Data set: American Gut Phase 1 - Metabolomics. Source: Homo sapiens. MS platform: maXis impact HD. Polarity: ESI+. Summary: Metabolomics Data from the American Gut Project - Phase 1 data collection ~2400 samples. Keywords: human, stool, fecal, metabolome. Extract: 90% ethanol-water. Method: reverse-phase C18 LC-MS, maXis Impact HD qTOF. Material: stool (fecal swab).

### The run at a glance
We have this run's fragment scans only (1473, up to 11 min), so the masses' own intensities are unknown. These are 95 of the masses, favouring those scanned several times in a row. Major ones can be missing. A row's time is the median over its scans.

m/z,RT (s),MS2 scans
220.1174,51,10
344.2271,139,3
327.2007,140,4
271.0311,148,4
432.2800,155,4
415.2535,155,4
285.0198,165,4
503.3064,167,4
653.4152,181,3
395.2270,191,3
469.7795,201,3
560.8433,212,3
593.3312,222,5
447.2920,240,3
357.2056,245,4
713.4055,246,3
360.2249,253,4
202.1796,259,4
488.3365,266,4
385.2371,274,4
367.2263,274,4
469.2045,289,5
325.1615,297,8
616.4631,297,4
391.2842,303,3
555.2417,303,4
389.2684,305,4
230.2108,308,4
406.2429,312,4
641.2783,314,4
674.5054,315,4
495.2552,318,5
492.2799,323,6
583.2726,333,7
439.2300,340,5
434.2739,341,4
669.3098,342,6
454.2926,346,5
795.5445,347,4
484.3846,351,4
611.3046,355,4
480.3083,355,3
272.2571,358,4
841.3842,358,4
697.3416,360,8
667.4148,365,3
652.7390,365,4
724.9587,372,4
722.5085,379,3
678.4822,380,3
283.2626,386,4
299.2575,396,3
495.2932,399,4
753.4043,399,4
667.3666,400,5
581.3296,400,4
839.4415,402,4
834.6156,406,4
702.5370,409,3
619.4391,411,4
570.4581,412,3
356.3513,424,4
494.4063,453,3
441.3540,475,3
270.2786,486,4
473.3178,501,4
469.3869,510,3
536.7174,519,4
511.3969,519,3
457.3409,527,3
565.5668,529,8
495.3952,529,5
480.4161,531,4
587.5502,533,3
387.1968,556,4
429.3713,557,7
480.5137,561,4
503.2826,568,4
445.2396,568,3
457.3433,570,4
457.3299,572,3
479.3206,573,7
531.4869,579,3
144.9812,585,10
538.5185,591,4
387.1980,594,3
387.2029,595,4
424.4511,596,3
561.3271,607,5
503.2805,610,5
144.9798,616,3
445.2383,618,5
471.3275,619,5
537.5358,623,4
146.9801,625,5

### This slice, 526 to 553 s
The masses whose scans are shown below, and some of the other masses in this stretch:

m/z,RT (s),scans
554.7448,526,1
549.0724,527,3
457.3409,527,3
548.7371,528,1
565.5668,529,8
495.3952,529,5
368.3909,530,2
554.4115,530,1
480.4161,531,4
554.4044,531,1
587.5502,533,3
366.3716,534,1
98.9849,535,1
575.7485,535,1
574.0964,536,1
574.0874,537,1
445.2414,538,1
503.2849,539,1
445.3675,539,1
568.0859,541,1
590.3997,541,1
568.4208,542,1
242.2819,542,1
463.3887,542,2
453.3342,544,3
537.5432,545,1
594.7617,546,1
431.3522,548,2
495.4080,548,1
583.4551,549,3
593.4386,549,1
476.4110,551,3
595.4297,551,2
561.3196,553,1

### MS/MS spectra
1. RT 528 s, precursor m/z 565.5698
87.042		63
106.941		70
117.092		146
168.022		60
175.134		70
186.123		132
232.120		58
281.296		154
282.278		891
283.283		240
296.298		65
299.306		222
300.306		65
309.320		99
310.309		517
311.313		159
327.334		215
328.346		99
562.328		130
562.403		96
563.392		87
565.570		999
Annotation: Fragments with one fitting formula: 117.092 C6H13O2+. Formula candidates: C36H73N2O2+, score 0.12.

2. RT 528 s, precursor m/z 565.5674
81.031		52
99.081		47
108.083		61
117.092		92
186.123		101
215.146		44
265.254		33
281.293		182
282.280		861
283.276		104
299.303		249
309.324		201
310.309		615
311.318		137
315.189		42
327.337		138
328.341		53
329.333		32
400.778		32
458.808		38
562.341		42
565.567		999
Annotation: Ion C36H73N2O2+, likely [M+H]+ of C36H72N2O2; structure open. A better scan would help confirm this. Estimated probability 0.74.
Fragment ions:
565.567: precursor
327.337: C20H43N2O+
310.309: C20H40NO+
309.324: C20H41N2+
282.280: C18H36NO+
99.081: C6H11O+
Chance of each structure for C36H72N2O2 [M+H]+:
N-[2-(hexadecanoylamino)ethyl]octadecanamide, CCCCCCCCCCCCCCCCCC(=O)NCCNC(=O)CCCCCCCCCCCCCCC: 15%
N-[4-(hexadecanoylamino)butyl]hexadecanamide, CCCCCCCCCCCCCCCC(=O)NCCCCNC(=O)CCCCCCCCCCCCCCC: 6%
something else: 79%

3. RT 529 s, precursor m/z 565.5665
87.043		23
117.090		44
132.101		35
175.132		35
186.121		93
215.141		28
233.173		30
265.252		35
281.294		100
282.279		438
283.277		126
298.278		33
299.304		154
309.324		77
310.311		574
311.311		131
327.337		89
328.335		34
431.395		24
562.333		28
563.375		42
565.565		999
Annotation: [M+H]+ of C36H72N2O2; probably N-[2-(hexadecanoylamino)ethyl]octadecanamide, CCCCCCCCCCCCCCCCCC(=O)NCCNC(=O)CCCCCCCCCCCCCCC or a near isomer. Estimated probability 0.71.
Fragment ions:
565.565: precursor
327.337: C20H43N2O+
310.311: C20H40NO+
309.324: C20H41N2+
299.304: C18H39N2O+
282.279: C18H36NO+
281.294: C18H37N2+
265.252: C18H33O+
132.101: C6H14NO2+
117.090: C6H13O2+
87.043: C4H7O2+

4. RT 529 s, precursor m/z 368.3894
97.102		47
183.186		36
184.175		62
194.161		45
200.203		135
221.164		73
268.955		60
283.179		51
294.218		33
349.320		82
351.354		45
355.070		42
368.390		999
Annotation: Ion formula probably C24H50NO+. A better scan would help confirm this.

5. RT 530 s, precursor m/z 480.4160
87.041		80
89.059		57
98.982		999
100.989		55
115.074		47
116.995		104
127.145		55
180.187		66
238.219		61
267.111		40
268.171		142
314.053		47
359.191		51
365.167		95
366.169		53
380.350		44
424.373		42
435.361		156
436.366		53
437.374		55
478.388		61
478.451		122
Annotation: Ion formula probably C26H59NO4P+. A better scan would help confirm this. Much of the strong signal is not assigned to this ion.

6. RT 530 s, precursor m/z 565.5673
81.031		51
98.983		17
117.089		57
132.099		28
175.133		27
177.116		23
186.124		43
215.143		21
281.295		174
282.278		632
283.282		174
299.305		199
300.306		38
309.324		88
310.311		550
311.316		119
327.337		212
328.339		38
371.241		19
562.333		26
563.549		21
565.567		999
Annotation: [M+H]+ of C36H72N2O2; probably N-[2-(hexadecanoylamino)ethyl]octadecanamide, CCCCCCCCCCCCCCCCCC(=O)NCCNC(=O)CCCCCCCCCCCCCCC or a near isomer. Estimated probability 0.72.
Fragment ions:
565.567: precursor
327.337: C20H43N2O+
310.311: C20H40NO+
299.305: C18H39N2O+
282.278: C18H36NO+
281.295: C18H37N2+

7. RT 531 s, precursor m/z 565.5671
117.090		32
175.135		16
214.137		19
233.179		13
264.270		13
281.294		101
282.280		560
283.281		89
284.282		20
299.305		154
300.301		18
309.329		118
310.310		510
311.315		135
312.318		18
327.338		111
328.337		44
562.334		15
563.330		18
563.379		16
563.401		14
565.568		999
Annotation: [M+H]+ of C36H72N2O2; probably N-[2-(hexadecanoylamino)ethyl]octadecanamide, CCCCCCCCCCCCCCCCCC(=O)NCCNC(=O)CCCCCCCCCCCCCCC or a near isomer. Estimated probability 0.72.
Fragment ions:
565.568: precursor
327.338: C20H43N2O+
310.310: C20H40NO+
299.305: C18H39N2O+
282.280: C18H36NO+
281.294: C18H37N2+
117.090: C6H13O2+

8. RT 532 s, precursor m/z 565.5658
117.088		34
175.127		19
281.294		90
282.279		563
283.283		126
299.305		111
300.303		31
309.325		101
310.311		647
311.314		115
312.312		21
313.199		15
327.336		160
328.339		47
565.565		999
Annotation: [M+H]+ of C36H72N2O2; probably N-[2-(hexadecanoylamino)ethyl]octadecanamide, CCCCCCCCCCCCCCCCCC(=O)NCCNC(=O)CCCCCCCCCCCCCCC or a near isomer. Estimated probability 0.73. Likely class: Fatty Acyls.
Fragment ions:
565.565: precursor
327.336: C20H43N2O+
310.311: C20H40NO+
309.325: C20H41N2+
299.305: C18H39N2O+
282.279: C18H36NO+
281.294: C18H37N2+

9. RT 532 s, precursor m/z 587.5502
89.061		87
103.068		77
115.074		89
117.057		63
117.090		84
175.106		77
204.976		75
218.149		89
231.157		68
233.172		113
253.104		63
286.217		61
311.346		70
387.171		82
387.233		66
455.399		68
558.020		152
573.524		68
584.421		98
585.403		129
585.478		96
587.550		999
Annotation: Comes out with scan 3, and the two masses fit one molecule, C36H72N2O2, as [M+H]+ there and [M+Na]+ here. The ion is then C36H72N2NaO2+.

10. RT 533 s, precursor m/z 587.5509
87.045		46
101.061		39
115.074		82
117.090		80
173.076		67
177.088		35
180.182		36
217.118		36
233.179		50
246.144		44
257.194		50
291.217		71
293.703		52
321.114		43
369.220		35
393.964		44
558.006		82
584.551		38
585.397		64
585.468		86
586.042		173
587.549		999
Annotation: Appears at about the same time as scan 3, and the two masses fit one molecule, C36H72N2O2, as [M+H]+ there and [M+Na]+ here. So this ion is probably C36H72N2NaO2+.

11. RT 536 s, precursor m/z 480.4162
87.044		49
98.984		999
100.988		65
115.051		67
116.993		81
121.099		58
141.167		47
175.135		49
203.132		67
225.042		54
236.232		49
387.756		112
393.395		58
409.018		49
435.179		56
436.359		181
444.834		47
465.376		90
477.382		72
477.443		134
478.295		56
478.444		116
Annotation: Ion C26H59NO4P+, likely [M+NH4]+ of C26H55O4P; structure open. A better scan would help confirm this. Estimated probability 0.74.
Fragment ions:
98.984: H4O4P+
Chance of each structure for C26H55O4P [M+NH4]+:
didodecyl ethyl phosphate, CCCCCCCCCCCCOP(=O)(OCC)OCCCCCCCCCCCC: 26%
something else: 74%

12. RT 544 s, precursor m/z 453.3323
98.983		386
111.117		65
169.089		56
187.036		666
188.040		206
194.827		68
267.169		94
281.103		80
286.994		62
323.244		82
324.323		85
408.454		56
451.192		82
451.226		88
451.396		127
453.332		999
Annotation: Ion formula probably C28H46NaO3+. Another ion of the same compound would help confirm this. Estimated probability 0.66.
Fragment ions:
453.332: precursor
187.036: C9H8NaO3+
111.117: C8H15+

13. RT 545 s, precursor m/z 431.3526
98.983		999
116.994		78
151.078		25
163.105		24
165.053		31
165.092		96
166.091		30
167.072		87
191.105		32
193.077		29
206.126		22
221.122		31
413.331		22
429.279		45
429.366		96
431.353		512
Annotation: Ion formula probably C28H47O3+. A better scan would help confirm this. Much of the strong signal is not assigned to this ion.

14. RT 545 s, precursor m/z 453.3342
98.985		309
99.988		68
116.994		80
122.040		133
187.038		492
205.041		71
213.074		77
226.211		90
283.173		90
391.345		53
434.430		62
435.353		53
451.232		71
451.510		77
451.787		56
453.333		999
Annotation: Ion formula probably C30H45O3+. A better scan would help confirm this.

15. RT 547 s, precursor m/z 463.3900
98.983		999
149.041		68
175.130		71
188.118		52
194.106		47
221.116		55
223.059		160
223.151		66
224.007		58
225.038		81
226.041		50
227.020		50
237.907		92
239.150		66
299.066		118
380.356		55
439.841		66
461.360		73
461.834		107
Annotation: Ion formula probably C26H56O4P+. Another ion of the same compound would help confirm this.

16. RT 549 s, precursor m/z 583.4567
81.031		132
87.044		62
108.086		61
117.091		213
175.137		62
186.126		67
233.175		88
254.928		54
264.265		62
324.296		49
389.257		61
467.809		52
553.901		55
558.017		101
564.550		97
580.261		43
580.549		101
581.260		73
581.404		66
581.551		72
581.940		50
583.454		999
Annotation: Fragments with one fitting formula: 117.091 C6H13O2+, 87.044 C4H7O2+.

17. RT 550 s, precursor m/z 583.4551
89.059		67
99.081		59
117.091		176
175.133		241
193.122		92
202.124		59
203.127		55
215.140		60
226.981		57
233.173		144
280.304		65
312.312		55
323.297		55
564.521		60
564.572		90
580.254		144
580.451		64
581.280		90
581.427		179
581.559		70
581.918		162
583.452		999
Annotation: Fragments with one fitting formula: 117.091 C6H13O2+, 99.081 C6H11O+, 89.059 C4H9O2+.

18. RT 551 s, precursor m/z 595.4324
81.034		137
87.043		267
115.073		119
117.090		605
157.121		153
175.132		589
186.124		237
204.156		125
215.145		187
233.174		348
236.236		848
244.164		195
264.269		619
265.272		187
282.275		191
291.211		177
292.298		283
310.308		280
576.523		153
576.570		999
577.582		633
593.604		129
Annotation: Fragments with one fitting formula: 87.043 C4H7O2+, 81.034 C5H5O+.

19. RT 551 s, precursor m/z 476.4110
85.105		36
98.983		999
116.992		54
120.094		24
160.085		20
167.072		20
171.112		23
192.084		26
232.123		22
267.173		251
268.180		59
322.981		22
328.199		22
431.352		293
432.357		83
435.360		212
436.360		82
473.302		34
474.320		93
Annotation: Ion formula probably C30H54NO3+. A better scan would help confirm this. Much of the strong signal is not assigned to this ion.

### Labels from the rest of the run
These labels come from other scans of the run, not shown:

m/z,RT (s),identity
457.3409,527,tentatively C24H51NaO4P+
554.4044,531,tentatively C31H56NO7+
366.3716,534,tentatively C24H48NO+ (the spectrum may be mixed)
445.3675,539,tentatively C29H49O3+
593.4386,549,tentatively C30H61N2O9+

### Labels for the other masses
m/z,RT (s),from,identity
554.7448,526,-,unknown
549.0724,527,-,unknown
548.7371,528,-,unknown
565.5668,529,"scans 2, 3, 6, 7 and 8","likely N-[2-(hexadecanoylamino)ethyl]octadecanamide or an isomer, C36H72N2O2 [M+H]+, usually a lab contaminant"
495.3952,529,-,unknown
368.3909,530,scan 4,tentatively C24H50NO+
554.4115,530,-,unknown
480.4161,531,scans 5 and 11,probably C26H55O4P [M+NH4]+
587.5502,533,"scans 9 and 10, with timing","probably [M+Na]+ of the molecule that gives 565.5668 (likely N-[2-(hexadecanoylamino)ethyl]octadecanamide or an isomer), usually a lab contaminant"
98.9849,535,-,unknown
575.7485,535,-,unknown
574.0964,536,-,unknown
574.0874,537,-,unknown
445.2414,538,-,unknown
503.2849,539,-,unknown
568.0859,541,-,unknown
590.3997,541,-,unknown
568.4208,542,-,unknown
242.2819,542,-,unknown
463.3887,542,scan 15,tentatively C26H56O4P+
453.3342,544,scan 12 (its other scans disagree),tentatively C28H46NaO3+
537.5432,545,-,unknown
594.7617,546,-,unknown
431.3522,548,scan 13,tentatively C28H47O3+ (the spectrum may be mixed)
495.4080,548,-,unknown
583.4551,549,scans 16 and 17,unknown
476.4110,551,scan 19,tentatively C30H54NO3+ (the spectrum may be mixed)
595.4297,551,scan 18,unknown
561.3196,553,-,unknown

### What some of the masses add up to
- At 529 s, 2 masses probably come from one molecule, likely N-[2-(hexadecanoylamino)ethyl]octadecanamide or an isomer (C36H72N2O2), usually a lab contaminant: 565.5668 [M+H]+ and 587.5502 [M+Na]+.